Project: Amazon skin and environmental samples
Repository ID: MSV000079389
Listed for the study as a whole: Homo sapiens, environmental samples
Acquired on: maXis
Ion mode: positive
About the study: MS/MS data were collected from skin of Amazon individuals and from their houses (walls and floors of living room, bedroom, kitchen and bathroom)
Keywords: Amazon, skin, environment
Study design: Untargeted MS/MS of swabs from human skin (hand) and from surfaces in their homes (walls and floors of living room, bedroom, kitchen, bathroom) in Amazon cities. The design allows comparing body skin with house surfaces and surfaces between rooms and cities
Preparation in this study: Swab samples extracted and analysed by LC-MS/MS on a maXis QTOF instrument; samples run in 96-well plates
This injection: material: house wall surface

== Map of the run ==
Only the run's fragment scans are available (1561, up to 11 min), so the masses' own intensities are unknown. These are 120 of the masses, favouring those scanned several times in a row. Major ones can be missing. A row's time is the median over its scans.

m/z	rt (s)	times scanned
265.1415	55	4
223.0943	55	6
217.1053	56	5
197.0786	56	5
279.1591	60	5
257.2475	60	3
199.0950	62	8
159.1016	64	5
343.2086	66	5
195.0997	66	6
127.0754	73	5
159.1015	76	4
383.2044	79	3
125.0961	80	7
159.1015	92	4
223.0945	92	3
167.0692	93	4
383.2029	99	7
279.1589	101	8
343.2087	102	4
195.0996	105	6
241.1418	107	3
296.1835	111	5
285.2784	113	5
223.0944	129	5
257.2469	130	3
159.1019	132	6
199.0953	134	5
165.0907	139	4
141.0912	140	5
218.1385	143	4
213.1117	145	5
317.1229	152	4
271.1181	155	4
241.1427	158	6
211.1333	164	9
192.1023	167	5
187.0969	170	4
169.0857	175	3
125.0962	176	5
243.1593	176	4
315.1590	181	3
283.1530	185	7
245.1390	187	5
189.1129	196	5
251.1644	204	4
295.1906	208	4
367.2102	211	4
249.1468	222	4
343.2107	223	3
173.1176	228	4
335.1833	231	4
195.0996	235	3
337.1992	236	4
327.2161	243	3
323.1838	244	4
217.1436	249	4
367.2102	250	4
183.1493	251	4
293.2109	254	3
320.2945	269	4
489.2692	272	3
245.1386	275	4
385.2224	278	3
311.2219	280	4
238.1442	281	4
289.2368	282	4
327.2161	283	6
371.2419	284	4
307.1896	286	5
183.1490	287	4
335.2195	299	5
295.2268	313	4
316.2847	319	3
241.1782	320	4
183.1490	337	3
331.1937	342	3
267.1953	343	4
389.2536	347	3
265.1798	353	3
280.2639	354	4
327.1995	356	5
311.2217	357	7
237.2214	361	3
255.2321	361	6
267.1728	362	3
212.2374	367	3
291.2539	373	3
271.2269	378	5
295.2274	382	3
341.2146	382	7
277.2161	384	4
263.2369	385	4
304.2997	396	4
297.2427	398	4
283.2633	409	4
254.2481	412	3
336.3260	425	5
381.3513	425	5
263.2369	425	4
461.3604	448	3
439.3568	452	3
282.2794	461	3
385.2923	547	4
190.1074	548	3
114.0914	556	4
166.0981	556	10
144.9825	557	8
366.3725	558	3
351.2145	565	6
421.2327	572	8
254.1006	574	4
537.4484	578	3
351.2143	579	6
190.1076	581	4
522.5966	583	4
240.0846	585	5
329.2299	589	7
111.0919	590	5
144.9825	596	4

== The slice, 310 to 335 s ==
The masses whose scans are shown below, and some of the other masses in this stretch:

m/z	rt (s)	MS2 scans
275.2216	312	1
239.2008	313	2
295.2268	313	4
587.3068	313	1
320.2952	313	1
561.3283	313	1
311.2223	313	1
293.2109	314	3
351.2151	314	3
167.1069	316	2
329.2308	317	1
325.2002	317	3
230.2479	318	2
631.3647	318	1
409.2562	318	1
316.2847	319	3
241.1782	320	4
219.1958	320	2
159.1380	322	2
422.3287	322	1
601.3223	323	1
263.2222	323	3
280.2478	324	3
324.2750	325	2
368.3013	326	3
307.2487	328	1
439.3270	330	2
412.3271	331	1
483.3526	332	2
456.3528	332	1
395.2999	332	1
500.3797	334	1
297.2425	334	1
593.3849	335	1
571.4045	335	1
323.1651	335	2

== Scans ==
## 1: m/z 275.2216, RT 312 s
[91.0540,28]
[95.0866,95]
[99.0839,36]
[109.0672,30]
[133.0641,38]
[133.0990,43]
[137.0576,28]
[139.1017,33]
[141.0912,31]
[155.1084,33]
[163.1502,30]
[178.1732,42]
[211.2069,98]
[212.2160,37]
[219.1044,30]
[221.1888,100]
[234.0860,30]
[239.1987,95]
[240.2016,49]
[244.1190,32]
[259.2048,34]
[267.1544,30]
The ion is C15H31O4+.

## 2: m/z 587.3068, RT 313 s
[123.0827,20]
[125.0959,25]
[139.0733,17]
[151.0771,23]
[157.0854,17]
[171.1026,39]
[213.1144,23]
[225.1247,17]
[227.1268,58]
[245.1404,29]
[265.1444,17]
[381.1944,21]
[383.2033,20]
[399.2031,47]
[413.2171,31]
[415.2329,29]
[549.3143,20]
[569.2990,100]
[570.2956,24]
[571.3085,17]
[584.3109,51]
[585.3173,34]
Tentative composition C29H47O12+.

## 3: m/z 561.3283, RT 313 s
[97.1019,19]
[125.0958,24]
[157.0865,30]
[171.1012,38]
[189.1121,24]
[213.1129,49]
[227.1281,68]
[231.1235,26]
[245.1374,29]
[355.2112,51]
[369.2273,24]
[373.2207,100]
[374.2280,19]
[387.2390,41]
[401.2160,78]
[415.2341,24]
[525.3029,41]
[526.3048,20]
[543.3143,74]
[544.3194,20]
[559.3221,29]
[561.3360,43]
Tentative composition C28H49O11+.
Fragment ions:
  97.1019 = C7H13+
  125.0958 = C8H13O+
  157.0865 = C8H13O3+
  171.1012 = C9H15O3+
  189.1121 = C9H17O4+
  213.1129 = C11H17O4+
  227.1281 = C12H19O4+
  231.1235 = C11H19O5+
  245.1374 = C12H21O5+
  355.2112 = C19H31O6+
  369.2273 = C20H33O6+
  373.2207 = C19H33O7+
  387.2390 = C20H35O7+
  401.2160 = C20H33O8+
  415.2341 = C21H35O8+
  525.3029 = C28H45O9+ loss of 2 H2O
  543.3143 = C28H47O10+ loss of H2O

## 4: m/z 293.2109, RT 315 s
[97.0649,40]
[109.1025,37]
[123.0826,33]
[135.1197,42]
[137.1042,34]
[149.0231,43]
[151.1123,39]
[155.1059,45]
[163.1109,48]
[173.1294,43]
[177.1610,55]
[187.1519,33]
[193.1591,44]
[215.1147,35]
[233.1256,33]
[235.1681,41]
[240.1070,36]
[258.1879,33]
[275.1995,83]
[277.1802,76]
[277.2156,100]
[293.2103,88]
Tentative composition C18H29O3+.

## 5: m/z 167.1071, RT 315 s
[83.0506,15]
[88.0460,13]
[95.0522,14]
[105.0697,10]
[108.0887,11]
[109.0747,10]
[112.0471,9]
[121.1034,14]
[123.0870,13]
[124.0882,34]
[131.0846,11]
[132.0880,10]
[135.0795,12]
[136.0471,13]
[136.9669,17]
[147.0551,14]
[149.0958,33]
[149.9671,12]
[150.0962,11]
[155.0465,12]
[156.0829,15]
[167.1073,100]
Likely formula C10H14O2 ([M+H]+, ion C10H15O2+).

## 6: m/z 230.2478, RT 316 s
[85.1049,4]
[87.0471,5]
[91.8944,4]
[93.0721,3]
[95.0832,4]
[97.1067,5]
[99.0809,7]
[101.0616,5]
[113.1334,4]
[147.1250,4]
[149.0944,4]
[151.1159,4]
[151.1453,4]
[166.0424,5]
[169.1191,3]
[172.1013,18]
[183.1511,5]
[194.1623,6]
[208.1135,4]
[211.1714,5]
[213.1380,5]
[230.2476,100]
Tentative composition C14H32NO+.

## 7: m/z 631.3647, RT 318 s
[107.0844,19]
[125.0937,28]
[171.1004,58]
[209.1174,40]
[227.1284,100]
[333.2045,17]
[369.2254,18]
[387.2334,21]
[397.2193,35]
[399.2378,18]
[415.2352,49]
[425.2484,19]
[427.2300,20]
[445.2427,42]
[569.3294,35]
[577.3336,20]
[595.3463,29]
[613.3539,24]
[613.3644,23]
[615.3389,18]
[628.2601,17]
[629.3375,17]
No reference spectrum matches. Ranked ion formulas (unconfirmed): C30H56NaO12+, score 0.26. Mass differences fit H2O to 613.3539, 3 H2O to 577.3336.

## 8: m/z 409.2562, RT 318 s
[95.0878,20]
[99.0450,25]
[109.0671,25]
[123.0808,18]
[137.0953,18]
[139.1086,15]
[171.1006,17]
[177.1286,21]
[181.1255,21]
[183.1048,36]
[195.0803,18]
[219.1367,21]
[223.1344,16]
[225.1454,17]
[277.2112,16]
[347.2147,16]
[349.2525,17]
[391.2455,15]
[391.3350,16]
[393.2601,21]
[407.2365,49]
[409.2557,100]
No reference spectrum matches. No confident formula. Mass differences fit H2O to 391.2455. Low-mass fragments fit 123.0808 C8H11O+, 99.0450 C5H7O2+.

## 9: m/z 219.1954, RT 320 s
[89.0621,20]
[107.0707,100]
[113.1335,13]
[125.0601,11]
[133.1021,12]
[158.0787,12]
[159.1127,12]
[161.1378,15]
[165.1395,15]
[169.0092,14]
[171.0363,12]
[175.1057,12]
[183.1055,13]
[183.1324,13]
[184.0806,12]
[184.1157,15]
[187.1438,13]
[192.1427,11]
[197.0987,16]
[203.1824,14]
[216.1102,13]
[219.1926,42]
Tentative composition C12H27O3+. Much of the strong signal is not assigned to this ion.

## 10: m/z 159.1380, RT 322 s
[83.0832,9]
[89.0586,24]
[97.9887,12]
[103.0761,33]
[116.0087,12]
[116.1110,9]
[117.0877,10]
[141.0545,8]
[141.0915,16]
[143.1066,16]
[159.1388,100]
Likely formula C9H18O2 ([M+H]+, ion C9H19O2+).

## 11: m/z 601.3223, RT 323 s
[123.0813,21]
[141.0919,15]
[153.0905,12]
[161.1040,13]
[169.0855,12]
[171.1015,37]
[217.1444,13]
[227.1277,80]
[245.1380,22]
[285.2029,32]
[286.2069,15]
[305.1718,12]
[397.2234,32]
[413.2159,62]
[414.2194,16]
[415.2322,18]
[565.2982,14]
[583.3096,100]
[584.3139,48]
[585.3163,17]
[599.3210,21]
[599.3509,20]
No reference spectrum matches. No confident formula. Mass differences fit H2O to 583.3096, 2 H2O to 565.2982. Low-mass fragments fit 141.0919 C8H13O2+, 123.0813 C8H11O+.

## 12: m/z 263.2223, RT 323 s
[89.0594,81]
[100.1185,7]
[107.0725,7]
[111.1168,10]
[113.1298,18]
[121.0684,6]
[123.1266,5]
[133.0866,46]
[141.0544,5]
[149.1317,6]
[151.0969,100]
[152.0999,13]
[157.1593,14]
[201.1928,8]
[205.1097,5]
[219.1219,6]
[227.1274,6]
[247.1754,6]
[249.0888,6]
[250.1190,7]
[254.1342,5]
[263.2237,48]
Likely formula C14H30O4 ([M+H]+, ion C14H31O4+). Class: Organooxygen compounds.
Fragment ions:
  111.1168 = C8H15+
  149.1317 = C11H17+
  151.0969 = C6H15O4+
  157.1593 = C10H21O+
  263.2237 = C14H31O4+ (precursor)
Ranked candidates for C14H30O4 [M+H]+:
  2-[2-(2-octoxyethoxy)ethoxy]ethanol, CCCCCCCCOCCOCCOCCO: 50%
  2-[2-[2-(2-ethylhexoxy)ethoxy]ethoxy]ethanol, CCCCC(CC)COCCOCCOCCO: 4%
  something else: 46%

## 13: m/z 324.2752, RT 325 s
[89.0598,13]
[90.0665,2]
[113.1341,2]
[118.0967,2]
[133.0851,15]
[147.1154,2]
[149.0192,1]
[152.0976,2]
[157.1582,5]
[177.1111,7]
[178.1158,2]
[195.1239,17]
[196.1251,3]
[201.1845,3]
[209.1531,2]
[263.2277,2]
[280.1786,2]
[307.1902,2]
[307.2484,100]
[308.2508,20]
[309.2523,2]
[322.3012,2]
Likely formula C16H34O5 ([M+NH4]+, ion C16H38NO5+). Class: Organooxygen compounds.
Fragment ions:
  89.0598 = C4H9O2+
  133.0851 = C6H13O3+
  157.1582 = C10H21O+
  177.1111 = C8H17O4+
  195.1239 = C8H19O5+
  307.2484 = C16H35O5+ loss of NH3
Ranked candidates for C16H34O5 [M+NH4]+:
  CCCCCCCCOCCOCCOCCOCCO: 47%
  2-[2-[2-[2-(6-methylheptoxy)ethoxy]ethoxy]ethoxy]ethanol, CC(C)CCCCCOCCOCCOCCOCCO: 11%
  2-[2-[2-[2-(5-methylheptoxy)ethoxy]ethoxy]ethoxy]ethanol, CCC(C)CCCCOCCOCCOCCOCCO: 9%
  2-[2-[2-[2-(3-methylheptoxy)ethoxy]ethoxy]ethoxy]ethanol, CCCCC(C)CCOCCOCCOCCOCCO: 6%
  something else: 27%

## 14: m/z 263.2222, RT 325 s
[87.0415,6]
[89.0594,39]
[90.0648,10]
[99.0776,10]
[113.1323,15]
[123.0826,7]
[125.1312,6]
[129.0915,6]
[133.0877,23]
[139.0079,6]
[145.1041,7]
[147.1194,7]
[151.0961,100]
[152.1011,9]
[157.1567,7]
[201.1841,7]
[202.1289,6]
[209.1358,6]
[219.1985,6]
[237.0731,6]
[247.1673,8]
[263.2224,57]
Likely formula C14H30O4 ([M+H]+, ion C14H31O4+). Class: Organooxygen compounds.
Fragment ions:
  113.1323 = C8H17+
  129.0915 = C7H13O2+
  151.0961 = C6H15O4+
  201.1841 = C12H25O2+ loss of C2H6O2
  263.2224 = C14H31O4+ (precursor)
Ranked candidates for C14H30O4 [M+H]+:
  2-[2-(2-octoxyethoxy)ethoxy]ethanol, CCCCCCCCOCCOCCOCCO: 45%
  2-[2-[2-(2-ethylhexoxy)ethoxy]ethoxy]ethanol, CCCCC(CC)COCCOCCOCCO: 5%
  something else: 50%

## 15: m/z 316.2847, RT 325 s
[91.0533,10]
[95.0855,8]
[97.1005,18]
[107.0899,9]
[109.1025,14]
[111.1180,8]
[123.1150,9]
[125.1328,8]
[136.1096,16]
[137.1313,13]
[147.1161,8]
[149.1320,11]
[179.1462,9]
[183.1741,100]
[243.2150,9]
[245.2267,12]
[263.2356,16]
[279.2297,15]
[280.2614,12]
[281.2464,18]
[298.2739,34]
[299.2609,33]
The ion is C18H38NO3+.
Fragment ions:
  91.0533 = C7H7+
  95.0855 = C7H11+
  97.1005 = C7H13+
  125.1328 = C9H17+
  147.1161 = C11H15+
  149.1320 = C11H17+
  183.1741 = C12H23O+
  245.2267 = C18H29+
  263.2356 = C18H31O+ loss of 2 H2O + NH3
  281.2464 = C18H33O2+ loss of H2O + NH3
  298.2739 = C18H36NO2+ loss of H2O

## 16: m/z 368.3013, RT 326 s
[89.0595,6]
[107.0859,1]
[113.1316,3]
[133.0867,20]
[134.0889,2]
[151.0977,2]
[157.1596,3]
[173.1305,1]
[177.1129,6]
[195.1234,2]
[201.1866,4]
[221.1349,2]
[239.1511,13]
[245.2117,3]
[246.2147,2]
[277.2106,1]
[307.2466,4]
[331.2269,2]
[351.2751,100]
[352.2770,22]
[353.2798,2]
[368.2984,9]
Likely formula C18H38O6 ([M+NH4]+, ion C18H42NO6+). Class: Organooxygen compounds.
Fragment ions:
  89.0595 = C4H9O2+
  133.0867 = C6H13O3+
  177.1129 = C8H17O4+
  307.2466 = C16H35O5+ loss of C2H7NO
  351.2751 = C18H39O6+ loss of NH3
  368.2984 = C18H42NO6+ (precursor)
Ranked candidates for C18H38O6 [M+NH4]+:
  3,6,9,12,15-Pentaoxatricosan-1-ol, CCCCCCCCOCCOCCOCCOCCOCCO: 27%
  CCC(C)CCCCOCCOCCOCCOCCOCCO: 8%
  CC(C)CCCCCOCCOCCOCCOCCOCCO: 5%
  CCCCC(C)CCOCCOCCOCCOCCOCCO: 4%
  something else: 56%

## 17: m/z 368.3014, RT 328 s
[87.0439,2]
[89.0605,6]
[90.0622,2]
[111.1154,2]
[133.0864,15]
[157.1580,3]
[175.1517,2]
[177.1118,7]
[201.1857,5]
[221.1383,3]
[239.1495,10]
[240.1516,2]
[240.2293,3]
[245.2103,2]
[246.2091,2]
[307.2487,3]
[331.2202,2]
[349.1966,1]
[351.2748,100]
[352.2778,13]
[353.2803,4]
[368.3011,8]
Likely formula C18H38O6 ([M+NH4]+, ion C18H42NO6+). Class: Organooxygen compounds.
Fragment ions:
  89.0605 = C4H9O2+
  133.0864 = C6H13O3+
  177.1118 = C8H17O4+
  201.1857 = C12H25O2+
  239.1495 = C10H23O6+
  351.2748 = C18H39O6+ loss of NH3
  368.3011 = C18H42NO6+ (precursor)
Ranked candidates for C18H38O6 [M+NH4]+:
  3,6,9,12,15-Pentaoxatricosan-1-ol, CCCCCCCCOCCOCCOCCOCCOCCO: 27%
  CCC(C)CCCCOCCOCCOCCOCCOCCO: 8%
  CC(C)CCCCCOCCOCCOCCOCCOCCO: 5%
  CCCCC(C)CCOCCOCCOCCOCCOCCO: 4%
  something else: 56%

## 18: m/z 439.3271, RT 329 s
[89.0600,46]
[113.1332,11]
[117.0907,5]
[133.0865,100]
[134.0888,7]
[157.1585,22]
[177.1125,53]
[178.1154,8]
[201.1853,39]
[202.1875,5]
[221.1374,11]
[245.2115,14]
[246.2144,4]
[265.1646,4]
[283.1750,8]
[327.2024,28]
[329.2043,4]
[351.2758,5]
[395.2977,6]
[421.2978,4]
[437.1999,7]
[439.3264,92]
Likely formula C22H46O8 ([M+H]+, ion C22H47O8+). Class: Organooxygen compounds.
Fragment ions:
  89.0600 = C4H9O2+
  113.1332 = C8H17+
  117.0907 = C6H13O2+
  133.0865 = C6H13O3+
  157.1585 = C10H21O+
  177.1125 = C8H17O4+
  201.1853 = C12H25O2+
  221.1374 = C10H21O5+
  245.2115 = C14H29O3+
  265.1646 = C12H25O6+
  283.1750 = C12H27O7+
  327.2024 = C14H31O8+
  351.2758 = C18H39O6+ loss of C4H8O2
  439.3264 = C22H47O8+ (precursor)
Ranked candidates for C22H46O8 [M+H]+:
  CCCCCCCCOCCOCCOCCOCCOCCOCCOCCO: 27%
  something else: 73%

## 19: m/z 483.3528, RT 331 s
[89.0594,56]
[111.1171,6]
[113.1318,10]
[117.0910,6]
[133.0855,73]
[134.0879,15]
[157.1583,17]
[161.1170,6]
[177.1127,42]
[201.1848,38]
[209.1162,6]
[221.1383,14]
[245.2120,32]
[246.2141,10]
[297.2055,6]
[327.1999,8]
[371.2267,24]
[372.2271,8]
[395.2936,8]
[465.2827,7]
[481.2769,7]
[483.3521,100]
Likely formula C24H50O9 ([M+H]+, ion C24H51O9+). Class: Organooxygen compounds.
Fragment ions:
  89.0594 = C4H9O2+
  111.1171 = C8H15+
  113.1318 = C8H17+
  117.0910 = C6H13O2+
  133.0855 = C6H13O3+
  157.1583 = C10H21O+
  161.1170 = C8H17O3+
  177.1127 = C8H17O4+
  201.1848 = C12H25O2+
  209.1162 = C12H17O3+
  221.1383 = C10H21O5+
  245.2120 = C14H29O3+
  327.1999 = C14H31O8+
  371.2267 = C16H35O9+
  483.3521 = C24H51O9+ (precursor)
Ranked candidates for C24H50O9 [M+H]+:
  CCCCCCCCOCCOCCOCCOCCOCCOCCOCCOCCO: 27%
  something else: 73%

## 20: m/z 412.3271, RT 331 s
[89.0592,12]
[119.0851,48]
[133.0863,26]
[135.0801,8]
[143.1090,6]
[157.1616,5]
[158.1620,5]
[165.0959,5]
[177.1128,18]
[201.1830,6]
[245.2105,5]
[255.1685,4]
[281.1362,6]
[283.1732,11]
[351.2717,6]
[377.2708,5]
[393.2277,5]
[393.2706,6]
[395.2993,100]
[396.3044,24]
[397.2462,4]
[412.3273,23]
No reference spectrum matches. No confident formula. Mass differences fit NH3 to 395.2993. Low-mass fragments fit 133.0863 C6H13O3+, 119.0851 C9H11+, 89.0592 C4H9O2+.

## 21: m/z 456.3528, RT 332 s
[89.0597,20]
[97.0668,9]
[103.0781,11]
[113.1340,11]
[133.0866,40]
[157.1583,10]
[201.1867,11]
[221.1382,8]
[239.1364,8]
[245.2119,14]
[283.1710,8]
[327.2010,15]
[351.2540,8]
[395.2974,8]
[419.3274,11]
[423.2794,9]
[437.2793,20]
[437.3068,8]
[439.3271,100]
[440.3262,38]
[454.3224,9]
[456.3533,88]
Elutes with scan 18, and together they fit one molecule, C22H46O8, as [M+H]+ there and [M+NH4]+ here. That would make the ion C22H50NO8+.
Fragment ions:
  89.0597 = C4H9O2+
  133.0866 = C6H13O3+
  157.1583 = C10H21O+
  221.1382 = C10H21O5+
  245.2119 = C14H29O3+
  327.2010 = C14H31O8+
  439.3271 = C22H47O8+ loss of NH3
  456.3533 = C22H50NO8+ (precursor)

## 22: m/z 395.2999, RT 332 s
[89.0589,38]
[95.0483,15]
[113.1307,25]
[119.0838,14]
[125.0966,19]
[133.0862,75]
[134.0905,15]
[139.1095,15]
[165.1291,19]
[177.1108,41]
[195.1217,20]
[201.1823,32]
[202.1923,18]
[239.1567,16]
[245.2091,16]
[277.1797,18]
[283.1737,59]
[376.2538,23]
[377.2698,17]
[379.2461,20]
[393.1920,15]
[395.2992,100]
Tentative composition C20H43O7+. A better scan would help confirm this. Much of the strong signal is not assigned to this ion.

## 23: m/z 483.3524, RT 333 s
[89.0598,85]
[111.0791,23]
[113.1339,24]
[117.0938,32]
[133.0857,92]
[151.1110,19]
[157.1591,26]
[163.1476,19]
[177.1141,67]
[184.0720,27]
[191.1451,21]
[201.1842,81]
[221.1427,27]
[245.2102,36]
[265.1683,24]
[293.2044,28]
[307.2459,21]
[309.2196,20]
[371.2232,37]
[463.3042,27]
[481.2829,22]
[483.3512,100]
Likely formula C24H50O9 ([M+H]+, ion C24H51O9+).

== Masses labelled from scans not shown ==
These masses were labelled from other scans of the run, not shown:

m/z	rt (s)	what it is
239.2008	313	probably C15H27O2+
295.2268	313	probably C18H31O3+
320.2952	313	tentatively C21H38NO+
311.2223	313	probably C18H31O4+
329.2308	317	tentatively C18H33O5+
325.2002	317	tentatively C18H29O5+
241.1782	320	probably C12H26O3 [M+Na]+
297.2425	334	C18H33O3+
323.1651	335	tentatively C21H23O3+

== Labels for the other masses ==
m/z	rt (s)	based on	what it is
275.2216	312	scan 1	probably C15H31O4+
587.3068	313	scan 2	tentatively C29H47O12+
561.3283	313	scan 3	tentatively C28H49O11+
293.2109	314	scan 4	tentatively C18H29O3+
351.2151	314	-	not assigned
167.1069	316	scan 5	probably C10H14O2 [M+H]+
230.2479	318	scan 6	tentatively C14H32NO+
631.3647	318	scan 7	not assigned
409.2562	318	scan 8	not assigned
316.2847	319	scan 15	C18H38NO3+
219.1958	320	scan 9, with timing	probably [M+H]+ of the molecule that gives 241.1782 (C12H26O3)
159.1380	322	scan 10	probably C9H18O2 [M+H]+
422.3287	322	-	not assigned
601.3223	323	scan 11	not assigned
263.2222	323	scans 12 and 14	probably C14H30O4 [M+H]+
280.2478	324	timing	probably [M+NH4]+ of the molecule that gives 263.2222 (C14H30O4)
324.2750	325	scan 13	probably C16H34O5 [M+NH4]+, in a PEG-type series, so probably a contaminant
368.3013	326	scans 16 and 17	probably C18H38O6 [M+NH4]+, in a PEG-type series, so probably a contaminant
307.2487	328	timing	probably [M+H]+ of the molecule that gives 324.2750 (C16H34O5), in a PEG-type series, so probably a contaminant
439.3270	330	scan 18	probably C22H46O8 [M+H]+
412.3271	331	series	probably a PEG-type polymer or detergent, one of a series 44.026 Da apart in neutral mass
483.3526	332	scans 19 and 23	probably C24H50O9 [M+H]+
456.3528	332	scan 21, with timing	probably [M+NH4]+ of the molecule that gives 439.3270 (C22H46O8)
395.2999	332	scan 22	tentatively C20H43O7+ (the spectrum may be mixed)
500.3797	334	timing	probably [M+NH4]+ of the molecule that gives 483.3526 (C24H50O9)
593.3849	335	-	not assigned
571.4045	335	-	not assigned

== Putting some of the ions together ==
- At 320 s, 2 masses probably come from one molecule, C12H26O3: 241.1782 [M+Na]+ and 219.1958 [M+H]+.
- At 323 s, 2 masses probably come from one molecule, C14H30O4: 263.2222 [M+H]+ and 280.2478 [M+NH4]+.
- At 325 s, 2 masses probably come from one molecule, C16H34O5, in a PEG-type series, so probably a contaminant: 324.2750 [M+NH4]+ and 307.2487 [M+H]+.
- At 330 s, 2 masses probably come from one molecule, C22H46O8: 439.3270 [M+H]+ and 456.3528 [M+NH4]+.
- At 332 s, 2 masses probably come from one molecule, C24H50O9: 483.3526 [M+H]+ and 500.3797 [M+NH4]+.